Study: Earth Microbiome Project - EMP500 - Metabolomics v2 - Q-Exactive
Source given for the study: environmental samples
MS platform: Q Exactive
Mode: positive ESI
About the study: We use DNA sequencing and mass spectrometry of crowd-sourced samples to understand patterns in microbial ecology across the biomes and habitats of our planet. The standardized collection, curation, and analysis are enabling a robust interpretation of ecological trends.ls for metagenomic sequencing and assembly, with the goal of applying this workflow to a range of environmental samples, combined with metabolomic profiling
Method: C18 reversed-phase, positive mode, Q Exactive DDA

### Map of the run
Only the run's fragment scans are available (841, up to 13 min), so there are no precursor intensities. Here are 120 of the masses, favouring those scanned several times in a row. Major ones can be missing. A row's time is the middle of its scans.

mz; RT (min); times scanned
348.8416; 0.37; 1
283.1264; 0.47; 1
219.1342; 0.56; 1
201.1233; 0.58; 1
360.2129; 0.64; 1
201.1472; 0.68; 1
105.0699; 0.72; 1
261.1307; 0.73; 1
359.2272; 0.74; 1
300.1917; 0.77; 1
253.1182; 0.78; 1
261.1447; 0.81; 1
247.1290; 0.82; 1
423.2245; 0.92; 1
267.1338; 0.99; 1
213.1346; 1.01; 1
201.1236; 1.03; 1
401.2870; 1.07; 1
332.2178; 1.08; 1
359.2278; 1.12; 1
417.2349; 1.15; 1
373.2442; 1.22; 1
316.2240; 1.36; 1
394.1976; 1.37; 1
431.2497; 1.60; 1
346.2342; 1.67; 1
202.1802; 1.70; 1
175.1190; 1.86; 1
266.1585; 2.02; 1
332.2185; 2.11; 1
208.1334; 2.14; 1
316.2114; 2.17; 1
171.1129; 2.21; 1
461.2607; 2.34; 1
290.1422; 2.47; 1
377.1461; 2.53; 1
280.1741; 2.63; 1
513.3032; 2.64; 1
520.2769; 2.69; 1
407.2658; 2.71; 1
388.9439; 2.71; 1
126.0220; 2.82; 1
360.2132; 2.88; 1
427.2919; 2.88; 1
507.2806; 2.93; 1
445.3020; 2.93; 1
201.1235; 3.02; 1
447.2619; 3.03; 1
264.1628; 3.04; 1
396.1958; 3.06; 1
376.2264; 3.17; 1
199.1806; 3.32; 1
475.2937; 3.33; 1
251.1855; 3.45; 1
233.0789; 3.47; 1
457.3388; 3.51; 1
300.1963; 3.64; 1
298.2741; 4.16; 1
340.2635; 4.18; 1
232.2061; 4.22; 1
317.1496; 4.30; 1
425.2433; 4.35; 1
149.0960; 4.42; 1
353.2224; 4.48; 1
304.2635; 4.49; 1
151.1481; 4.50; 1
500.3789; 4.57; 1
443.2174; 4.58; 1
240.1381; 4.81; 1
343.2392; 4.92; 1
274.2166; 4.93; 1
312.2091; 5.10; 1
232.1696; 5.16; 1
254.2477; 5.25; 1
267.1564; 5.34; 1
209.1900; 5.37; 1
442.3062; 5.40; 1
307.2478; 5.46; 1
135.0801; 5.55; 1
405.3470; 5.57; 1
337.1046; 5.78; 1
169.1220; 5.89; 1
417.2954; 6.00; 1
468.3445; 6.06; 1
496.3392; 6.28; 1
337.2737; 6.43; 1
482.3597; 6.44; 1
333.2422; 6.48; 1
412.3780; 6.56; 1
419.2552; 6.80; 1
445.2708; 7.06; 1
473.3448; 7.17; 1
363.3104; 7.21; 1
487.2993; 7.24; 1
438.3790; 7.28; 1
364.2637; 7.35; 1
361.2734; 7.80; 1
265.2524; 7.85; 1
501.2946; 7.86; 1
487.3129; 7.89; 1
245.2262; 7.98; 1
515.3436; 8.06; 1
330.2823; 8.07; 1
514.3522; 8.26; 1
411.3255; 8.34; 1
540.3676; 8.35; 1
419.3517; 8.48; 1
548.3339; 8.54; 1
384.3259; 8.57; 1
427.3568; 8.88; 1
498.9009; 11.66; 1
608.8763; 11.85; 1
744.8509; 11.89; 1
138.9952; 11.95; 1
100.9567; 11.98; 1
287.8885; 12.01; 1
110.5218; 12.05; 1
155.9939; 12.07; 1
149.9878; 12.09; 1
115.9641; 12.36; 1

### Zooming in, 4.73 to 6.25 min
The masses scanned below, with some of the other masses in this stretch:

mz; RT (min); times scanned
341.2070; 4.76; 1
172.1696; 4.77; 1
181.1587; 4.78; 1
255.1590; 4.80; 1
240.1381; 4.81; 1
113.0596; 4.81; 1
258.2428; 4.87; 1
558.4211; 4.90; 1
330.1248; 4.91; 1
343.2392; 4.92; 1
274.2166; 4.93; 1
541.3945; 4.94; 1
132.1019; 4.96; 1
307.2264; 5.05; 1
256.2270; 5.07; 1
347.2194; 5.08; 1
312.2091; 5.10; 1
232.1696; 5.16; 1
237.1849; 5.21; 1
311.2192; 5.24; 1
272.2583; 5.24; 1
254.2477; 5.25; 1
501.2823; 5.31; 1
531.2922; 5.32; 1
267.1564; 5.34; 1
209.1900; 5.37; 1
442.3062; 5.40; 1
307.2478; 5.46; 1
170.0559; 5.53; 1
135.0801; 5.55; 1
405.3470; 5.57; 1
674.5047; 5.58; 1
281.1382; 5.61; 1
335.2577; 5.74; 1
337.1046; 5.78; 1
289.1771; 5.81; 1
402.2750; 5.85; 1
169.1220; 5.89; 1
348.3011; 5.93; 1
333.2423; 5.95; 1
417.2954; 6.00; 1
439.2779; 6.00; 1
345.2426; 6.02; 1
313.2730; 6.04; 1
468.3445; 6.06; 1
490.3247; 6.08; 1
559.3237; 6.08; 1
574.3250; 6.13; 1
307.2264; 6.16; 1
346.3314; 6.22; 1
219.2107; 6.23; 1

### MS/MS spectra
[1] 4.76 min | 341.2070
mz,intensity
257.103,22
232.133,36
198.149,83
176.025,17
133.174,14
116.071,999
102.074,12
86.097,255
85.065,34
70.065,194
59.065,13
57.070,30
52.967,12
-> Likely formula C17H28N2O5 ([M+H]+, ion C17H29N2O5+). Class: Carboxylic acids and derivatives.
Peak formulas, by exact mass: 198.149 C11H20NO2+ loss of C6H9NO3; 116.071 C5H10NO2+; 86.097 C5H12N+; 70.065 C4H8N+
Candidates for C17H28N2O5 [M+H]+, with the chance of each: CCC(C)C(=O)C(=O)NC(C(=O)N1CCCC1C(=O)O)C(C)CC (in silico) (8%); CCC(C)C(NC(=O)C(=O)CC(C)C)C(=O)N1CCCC1C(=O)O (in silico) (3%); something else (89%)

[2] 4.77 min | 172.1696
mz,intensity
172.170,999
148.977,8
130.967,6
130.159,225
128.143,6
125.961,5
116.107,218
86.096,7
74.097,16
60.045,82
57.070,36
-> [M+H]+ of C10H21NO, probably N,N-Dibutylacetamide, CCCCN(CCCC)C(C)=O.
Peak formulas, by exact mass: 172.170 C10H22NO+ (precursor); 130.159 C8H20N+ loss of C2H2O; 116.107 C6H14NO+ (piece *N(CCCC)C(C)=O); 74.097 C4H12N+ loss of C6H10O; 60.045 C2H6NO+ loss of C8H16; 57.070 C4H9+ (piece *CCCC)
Candidates for C10H21NO [M+H]+, with the chance of each: N,N-Dibutylacetamide, CCCCN(CCCC)C(C)=O (71%); something else (29%)

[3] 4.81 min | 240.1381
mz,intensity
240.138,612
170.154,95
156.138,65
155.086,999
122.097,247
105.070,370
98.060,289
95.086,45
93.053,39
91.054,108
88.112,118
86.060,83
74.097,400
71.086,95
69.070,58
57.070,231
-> The ion is C16H18NO+. This scan alone may not settle the call.
Peak formulas, by exact mass: 240.138 C16H18NO+ (precursor); 155.086 C12H11+ loss of C4H7NO; 122.097 C8H12N+ loss of C8H6O; 105.070 C8H9+ loss of C8H9NO; 98.060 C5H8NO+ loss of C11H10; 95.086 C7H11+ loss of C9H7NO; 91.054 C7H7+ loss of C9H11NO; 86.060 C4H8NO+ loss of C12H10; 74.097 C4H12N+ loss of C12H6O; 71.086 C5H11+ loss of C11H7NO; 69.070 C5H9+ loss of C11H9NO; 57.070 C4H9+ loss of C12H9NO

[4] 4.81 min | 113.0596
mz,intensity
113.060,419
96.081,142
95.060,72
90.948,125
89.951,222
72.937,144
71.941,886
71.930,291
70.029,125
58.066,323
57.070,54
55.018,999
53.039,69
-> The ion is C6H9O2+. Much of the strong signal is not assigned to this ion.

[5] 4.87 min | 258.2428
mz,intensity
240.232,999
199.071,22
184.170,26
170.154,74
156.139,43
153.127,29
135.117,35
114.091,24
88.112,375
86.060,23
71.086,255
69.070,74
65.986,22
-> Likely formula C15H31NO2 ([M+H]+, ion C15H32NO2+). Class: Fatty Acyls.
Peak formulas, by exact mass: 240.232 C15H30NO+ loss of H2O; 170.154 C10H20NO+ loss of C5H12O; 156.139 C9H18NO+ loss of C6H14O; 88.112 C5H14N+ loss of C10H18O2; 71.086 C5H11+ loss of C10H21NO2; 69.070 C5H9+ loss of C10H23NO2
Candidates for C15H31NO2 [M+H]+, with the chance of each: 3-hydroxydecanoyl amylamine, CCCCCCCC(O)CC(=O)NCCCCC (27%); something else (73%)

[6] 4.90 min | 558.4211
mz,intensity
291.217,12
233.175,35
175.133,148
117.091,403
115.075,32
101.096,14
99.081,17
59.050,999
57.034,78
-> [M+NH4]+ of C27H56O10: PPG (9), CC(O)COC(C)COC(C)COC(C)COC(C)COC(C)COC(C)COC(C)COC(C)CO.
Peak formulas, by exact mass: 175.133 C9H19O3+; 117.091 C6H13O2+; 59.050 C3H7O+; 57.034 C3H5O+
Candidates for C27H56O10 [M+NH4]+, with the chance of each: PPG (9), CC(O)COC(C)COC(C)COC(C)COC(C)COC(C)COC(C)COC(C)COC(C)CO (97%); something else (3%)

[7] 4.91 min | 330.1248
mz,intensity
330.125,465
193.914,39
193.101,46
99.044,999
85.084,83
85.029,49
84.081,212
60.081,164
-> Ranked ion formulas (unconfirmed): C17H17FN3O3+, score 0.46; C19H21ClNO2+, score 0.29; C20H16N3O2+, score 0.11. By mass alone: 99.044 C5H7O2+, 84.081 C5H10N+, 60.081 C3H10N+.

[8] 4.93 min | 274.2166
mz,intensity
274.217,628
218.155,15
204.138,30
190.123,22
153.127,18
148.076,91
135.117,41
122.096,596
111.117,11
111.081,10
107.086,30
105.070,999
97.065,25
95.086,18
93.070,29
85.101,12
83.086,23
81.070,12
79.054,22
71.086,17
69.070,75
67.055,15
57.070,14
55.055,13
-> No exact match. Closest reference: 3-hydroxylauroyl phenethylamine, CCCCCCCCCC(O)CC(=O)NCCc1ccccc1 ([M+H-H2O]+ 302.2478), shifted by -28.0313 (-C2H4). That gives C18H28NO+.
Peak formulas, by exact mass: 274.217 C18H28NO+ (precursor); 218.155 C14H20NO+ loss of C4H8; 204.138 C13H18NO+ loss of C5H10; 190.123 C12H16NO+ loss of C6H12; 153.127 C10H17O+ loss of C8H11N; 148.076 C9H10NO+ loss of C9H18; 135.117 C10H15+ loss of C8H13NO; 122.096 C8H12N+ loss of C10H16O; 111.081 C7H11O+ loss of C11H17N; 107.086 C8H11+ loss of C10H17NO; 105.070 C8H9+ loss of C10H19NO; 97.065 C6H9O+ loss of C12H19N; 95.086 C7H11+ loss of C11H17NO; 93.070 C7H9+ loss of C11H19NO; 85.101 C6H13+ loss of C12H15NO; 83.086 C6H11+ loss of C12H17NO; 81.070 C6H9+ loss of C12H19NO; 79.054 C6H7+ loss of C12H21NO; 71.086 C5H11+; 69.070 C5H9+; 67.055 C5H7+; 57.070 C4H9+; 55.055 C4H7+

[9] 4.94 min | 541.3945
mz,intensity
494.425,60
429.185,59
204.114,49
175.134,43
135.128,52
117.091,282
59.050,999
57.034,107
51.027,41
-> Elutes with scan 6, and together they fit one molecule, C27H56O10, as [M+NH4]+ there and [M+H]+ here. Tentatively PPG (9), CC(O)COC(C)COC(C)COC(C)COC(C)COC(C)COC(C)COC(C)COC(C)CO (C27H56O10, [M+H]+). Class: Organooxygen compounds.
Peak formulas, by exact mass: 117.091 C6H13O2+; 59.050 C3H7O+; 57.034 C3H5O+
Candidates for C27H56O10 [M+H]+, with the chance of each: PPG (9), CC(O)COC(C)COC(C)COC(C)COC(C)COC(C)COC(C)COC(C)COC(C)CO (69%); something else (31%)

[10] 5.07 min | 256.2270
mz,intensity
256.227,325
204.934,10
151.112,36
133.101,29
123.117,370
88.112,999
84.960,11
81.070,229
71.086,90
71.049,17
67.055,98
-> Likely formula C15H29NO2 ([M+H]+, ion C15H30NO2+).
Peak formulas, by exact mass: 256.227 C15H30NO2+ (precursor); 123.117 C9H15+ loss of C6H15NO2; 88.112 C5H14N+ loss of C10H16O2; 81.070 C6H9+ loss of C9H21NO2; 71.086 C5H11+ loss of C10H19NO2; 67.055 C5H7+ loss of C10H23NO2

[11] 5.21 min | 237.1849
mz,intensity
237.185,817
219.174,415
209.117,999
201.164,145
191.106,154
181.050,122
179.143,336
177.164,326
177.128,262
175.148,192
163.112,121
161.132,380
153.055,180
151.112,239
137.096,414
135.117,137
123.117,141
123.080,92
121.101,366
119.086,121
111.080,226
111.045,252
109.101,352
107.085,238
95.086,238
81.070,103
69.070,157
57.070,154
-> The ion is C15H25O2+. Class: Prenol lipids.
Peak formulas, by exact mass: 237.185 C15H25O2+ (precursor); 219.174 C15H23O+ loss of H2O; 201.164 C15H21+ loss of 2 H2O; 179.143 C12H19O+ loss of C3H6O; 177.164 C13H21+ loss of C2H4O2; 177.128 C12H17O+ loss of C3H8O; 175.148 C13H19+ loss of C2H6O2; 163.112 C11H15O+ loss of C4H10O; 161.132 C12H17+ loss of C3H8O2; 151.112 C10H15O+ loss of C5H10O; 137.096 C9H13O+ loss of C6H12O; 135.117 C10H15+ loss of C5H10O2; 123.117 C9H15+ loss of C6H10O2; 123.080 C8H11O+ loss of C7H14O; 121.101 C9H13+ loss of C6H12O2; 119.086 C9H11+ loss of C6H14O2; 111.080 C7H11O+ loss of C8H14O; 111.045 C6H7O2+ loss of C9H18; 109.101 C8H13+ loss of C7H12O2; 107.085 C8H11+ loss of C7H14O2; 95.086 C7H11+ loss of C8H14O2; 81.070 C6H9+ loss of C9H16O2; 69.070 C5H9+ loss of C10H16O2; 57.070 C4H9+ loss of C11H16O2

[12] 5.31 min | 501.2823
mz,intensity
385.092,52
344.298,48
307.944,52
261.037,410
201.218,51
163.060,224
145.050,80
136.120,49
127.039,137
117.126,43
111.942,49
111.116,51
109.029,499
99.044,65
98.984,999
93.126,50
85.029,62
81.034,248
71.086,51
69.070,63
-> Tentative composition C27H42NaO7+. Another ion of the same compound would help confirm this.
Peak formulas, by exact mass: 261.037 C11H10NaO6+; 163.060 C6H11O5+; 145.050 C6H9O4+; 127.039 C6H7O3+; 111.116 C8H15+; 109.029 C6H5O2+; 99.044 C5H7O2+; 85.029 C4H5O2+; 81.034 C5H5O+; 71.086 C5H11+; 69.070 C5H9+

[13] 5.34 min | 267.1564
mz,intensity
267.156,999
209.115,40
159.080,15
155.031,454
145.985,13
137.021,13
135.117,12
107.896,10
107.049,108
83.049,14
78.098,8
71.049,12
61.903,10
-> Likely formula C13H24O4 ([M+Na]+, ion C13H24NaO4+).
Peak formulas, by exact mass: 267.156 C13H24NaO4+ (precursor); 209.115 C10H18NaO3+ loss of C3H6O; 155.031 C5H8NaO4+ loss of C8H16; 107.049 C7H7O+

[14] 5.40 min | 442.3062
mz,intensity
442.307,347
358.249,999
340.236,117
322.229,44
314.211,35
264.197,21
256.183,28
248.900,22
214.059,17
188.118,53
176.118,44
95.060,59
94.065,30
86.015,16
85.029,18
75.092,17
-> Likely formula C26H39N3O3 ([M+H]+, ion C26H40N3O3+).
Peak formulas, by exact mass: 442.307 C26H40N3O3+ (precursor); 358.249 C21H32N3O2+ loss of C5H8O; 188.118 C11H14N3+; 176.118 C10H14N3+; 95.060 C5H7N2+

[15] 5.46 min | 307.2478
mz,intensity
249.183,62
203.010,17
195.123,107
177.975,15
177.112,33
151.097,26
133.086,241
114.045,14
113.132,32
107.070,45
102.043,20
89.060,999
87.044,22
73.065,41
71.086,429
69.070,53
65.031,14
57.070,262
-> [M+H]+ of C16H34O5, probably CCCCCCCCOCCOCCOCCOCCO.
Peak formulas, by exact mass: 195.123 C8H19O5+ (piece *OCCOCCOCCOCCO); 133.086 C6H13O3+ (piece *CCOCCOCCO); 107.070 C4H11O3+ (piece *OCCOCCO); 89.060 C4H9O2+ (piece *CCOCCO); 73.065 C4H9O+; 71.086 C5H11+ (piece *CCCCC); 69.070 C5H9+; 57.070 C4H9+ (piece *CCCC)
Candidates for C16H34O5 [M+H]+, with the chance of each: CCCCCCCCOCCOCCOCCOCCO (82%); something else (18%)

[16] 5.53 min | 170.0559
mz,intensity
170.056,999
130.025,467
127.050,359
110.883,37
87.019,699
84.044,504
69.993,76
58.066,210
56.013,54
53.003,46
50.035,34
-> The ion is C6H8N3O3+.
Peak formulas, by exact mass: 170.056 C6H8N3O3+ (precursor); 130.025 C3H4N3O3+ loss of C3H4; 127.050 C5H7N2O2+ loss of HNCO; 87.019 C2H3N2O2+ loss of C4H5NO; 84.044 C4H6NO+ loss of C2H2N2O2; 69.993 C2NO2+ loss of C4H8N2O; 58.066 C3H8N+ loss of C3N2O3; 56.013 C2H2NO+ loss of C4H6N2O2; 53.003 C3HO+ loss of C3H7N3O2

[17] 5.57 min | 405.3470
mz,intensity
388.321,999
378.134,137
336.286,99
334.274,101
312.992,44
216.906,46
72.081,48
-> The ion is C25H45N2O2+.
Peak formulas, by exact mass: 388.321 C25H42NO2+ loss of NH3; 334.274 C21H36NO2+ loss of C4H9N; 72.081 C4H10N+

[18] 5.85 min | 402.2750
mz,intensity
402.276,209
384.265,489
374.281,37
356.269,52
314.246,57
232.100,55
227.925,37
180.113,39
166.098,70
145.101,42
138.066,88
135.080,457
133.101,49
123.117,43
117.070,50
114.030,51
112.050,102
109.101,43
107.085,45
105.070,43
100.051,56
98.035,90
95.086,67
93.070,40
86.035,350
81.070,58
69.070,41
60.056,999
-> Likely formula C23H35N3O3 ([M+H]+, ion C23H36N3O3+).
Peak formulas, by exact mass: 402.276 C23H36N3O3+ (precursor); 384.265 C23H34N3O2+ loss of H2O; 356.269 C22H34N3O+ loss of CH2O2; 166.098 C8H12N3O+; 145.101 C11H13+; 138.066 C6H8N3O+; 135.080 C9H11O+; 133.101 C10H13+; 123.117 C9H15+; 117.070 C9H9+; 114.030 C3H4N3O2+; 112.050 C4H6N3O+; 109.101 C8H13+; 107.085 C8H11+; 105.070 C8H9+; 100.051 C3H6N3O+; 98.035 C3H4N3O+; 95.086 C7H11+; 93.070 C7H9+; 81.070 C6H9+; 69.070 C5H9+

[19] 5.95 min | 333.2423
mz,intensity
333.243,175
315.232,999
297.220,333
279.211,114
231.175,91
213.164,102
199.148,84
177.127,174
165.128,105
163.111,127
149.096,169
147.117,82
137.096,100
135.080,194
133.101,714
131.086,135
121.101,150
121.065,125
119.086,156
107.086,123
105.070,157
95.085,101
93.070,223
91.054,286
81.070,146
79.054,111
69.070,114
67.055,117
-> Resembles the [M+H-H2O]+ spectrum of Prostaglandin A1 (CCCCCC(O)C=CC1C=CC(=O)C1CCCCCCC(=O)O, m/z 319.2268); the precursor differs by +CH2. That gives C21H33O3+. The scaffold is a hypothesis.
Peak formulas, by exact mass: 333.243 C21H33O3+ (precursor); 315.232 C21H31O2+ loss of H2O; 297.220 C21H29O+ loss of 2 H2O; 213.164 C16H21+ loss of C5H12O3; 199.148 C15H19+ loss of C6H14O3; 149.096 C10H13O+ loss of C11H20O2; 147.117 C11H15+ loss of C10H18O3; 137.096 C9H13O+ loss of C12H20O2; 135.080 C9H11O+ loss of C12H22O2; 133.101 C10H13+; 131.086 C10H11+; 121.101 C9H13+; 121.065 C8H9O+; 119.086 C9H11+; 107.086 C8H11+; 105.070 C8H9+; 95.085 C7H11+; 93.070 C7H9+; 91.054 C7H7+; 81.070 C6H9+; 79.054 C6H7+; 69.070 C5H9+; 67.055 C5H7+

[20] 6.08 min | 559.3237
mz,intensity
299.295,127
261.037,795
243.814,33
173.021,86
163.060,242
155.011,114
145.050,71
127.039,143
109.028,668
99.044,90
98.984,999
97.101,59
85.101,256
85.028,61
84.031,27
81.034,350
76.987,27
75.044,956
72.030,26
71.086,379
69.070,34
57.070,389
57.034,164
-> Tentatively the lipid LPI O-16:0 (C25H51O11P, [M+H]+).
Peak formulas, by exact mass: 299.295 C19H39O2+; 261.037 C6H14O9P+; 173.021 C3H10O6P+; 163.060 C6H11O5+; 155.011 C3H8O5P+; 145.050 C6H9O4+; 127.039 C6H7O3+; 109.028 C6H5O2+; 99.044 C5H7O2+; 98.984 H4O4P+; 97.101 C7H13+; 85.101 C6H13+; 85.028 C4H5O2+; 81.034 C5H5O+; 75.044 C3H7O2+; 71.086 C5H11+; 57.070 C4H9+; 57.034 C3H5O+

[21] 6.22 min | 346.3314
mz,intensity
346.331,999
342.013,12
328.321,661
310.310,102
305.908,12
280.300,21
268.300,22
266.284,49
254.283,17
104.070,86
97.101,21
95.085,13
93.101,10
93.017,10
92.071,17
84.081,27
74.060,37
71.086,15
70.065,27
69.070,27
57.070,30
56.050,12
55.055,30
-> Likely formula C20H43NO3 ([M+H]+, ion C20H44NO3+).
Peak formulas, by exact mass: 346.331 C20H44NO3+ (precursor); 328.321 C20H42NO2+ loss of H2O; 310.310 C20H40NO+ loss of 2 H2O; 266.284 C18H36N+; 104.070 C4H10NO2+; 84.081 C5H10N+; 74.060 C3H8NO+; 70.065 C4H8N+; 69.070 C5H9+; 57.070 C4H9+; 55.055 C4H7+

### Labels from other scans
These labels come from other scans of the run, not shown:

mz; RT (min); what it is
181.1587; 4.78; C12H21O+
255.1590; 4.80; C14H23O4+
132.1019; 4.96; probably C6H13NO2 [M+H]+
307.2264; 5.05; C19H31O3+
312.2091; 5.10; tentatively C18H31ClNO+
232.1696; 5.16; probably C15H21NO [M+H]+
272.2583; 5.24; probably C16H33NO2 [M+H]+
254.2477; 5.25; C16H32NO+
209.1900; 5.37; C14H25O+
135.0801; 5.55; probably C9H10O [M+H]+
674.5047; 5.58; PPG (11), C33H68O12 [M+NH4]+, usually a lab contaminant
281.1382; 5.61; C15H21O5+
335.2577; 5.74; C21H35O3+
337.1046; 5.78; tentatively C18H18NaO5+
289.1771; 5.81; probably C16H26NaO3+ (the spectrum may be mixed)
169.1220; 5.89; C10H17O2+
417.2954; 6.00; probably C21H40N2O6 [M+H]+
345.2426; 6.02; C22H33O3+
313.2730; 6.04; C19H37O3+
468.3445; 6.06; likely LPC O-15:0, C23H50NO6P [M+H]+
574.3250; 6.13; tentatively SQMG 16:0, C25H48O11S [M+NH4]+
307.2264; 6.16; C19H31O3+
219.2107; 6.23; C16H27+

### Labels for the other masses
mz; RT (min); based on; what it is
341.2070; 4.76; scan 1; probably C17H28N2O5 [M+H]+
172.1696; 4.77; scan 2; likely N,N-Dibutylacetamide, C10H21NO [M+H]+, usually a lab contaminant
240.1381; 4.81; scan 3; probably C16H18NO+
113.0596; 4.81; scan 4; probably C6H9O2+ (the spectrum may be mixed)
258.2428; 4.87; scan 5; probably C15H31NO2 [M+H]+
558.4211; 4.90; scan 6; PPG (9), C27H56O10 [M+NH4]+, usually a lab contaminant
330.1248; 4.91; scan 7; no label
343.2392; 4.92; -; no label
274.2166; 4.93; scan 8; C18H28NO+
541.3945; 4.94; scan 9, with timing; probably [M+H]+ of the molecule that gives 558.4211 (PPG (9)), usually a lab contaminant
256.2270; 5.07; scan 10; probably C15H29NO2 [M+H]+
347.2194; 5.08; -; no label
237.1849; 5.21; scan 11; C15H25O2+
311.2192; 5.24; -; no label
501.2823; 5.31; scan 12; tentatively C27H42NaO7+
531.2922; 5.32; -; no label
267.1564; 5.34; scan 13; probably C13H24O4 [M+Na]+
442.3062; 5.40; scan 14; probably C26H39N3O3 [M+H]+
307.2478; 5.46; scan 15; likely CCCCCCCCOCCOCCOCCOCCO, C16H34O5 [M+H]+, usually a lab contaminant
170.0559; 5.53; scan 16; C6H8N3O3+
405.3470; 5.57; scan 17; C25H45N2O2+
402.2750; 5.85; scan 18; probably C23H35N3O3 [M+H]+
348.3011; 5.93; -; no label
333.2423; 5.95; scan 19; C21H33O3+
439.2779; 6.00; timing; probably [M+Na]+ of the molecule that gives 417.2954 (C21H40N2O6)
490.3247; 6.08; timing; probably [M+Na]+ of the molecule that gives 468.3445 (likely LPC O-15:0)
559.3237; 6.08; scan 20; tentatively LPI O-16:0, C25H51O11P [M+H]+
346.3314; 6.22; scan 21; probably C20H43NO3 [M+H]+

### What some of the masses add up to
- At 4.90 min, 2 masses probably come from one molecule, PPG (9) (C27H56O10), usually a lab contaminant: 558.4211 [M+NH4]+ and 541.3945 [M+H]+.
- At 6.00 min, 2 masses probably come from one molecule, C21H40N2O6: 417.2954 [M+H]+ and 439.2779 [M+Na]+.
- At 6.06 min, 2 masses probably come from one molecule, likely LPC O-15:0 (C23H50NO6P): 468.3445 [M+H]+ and 490.3247 [M+Na]+.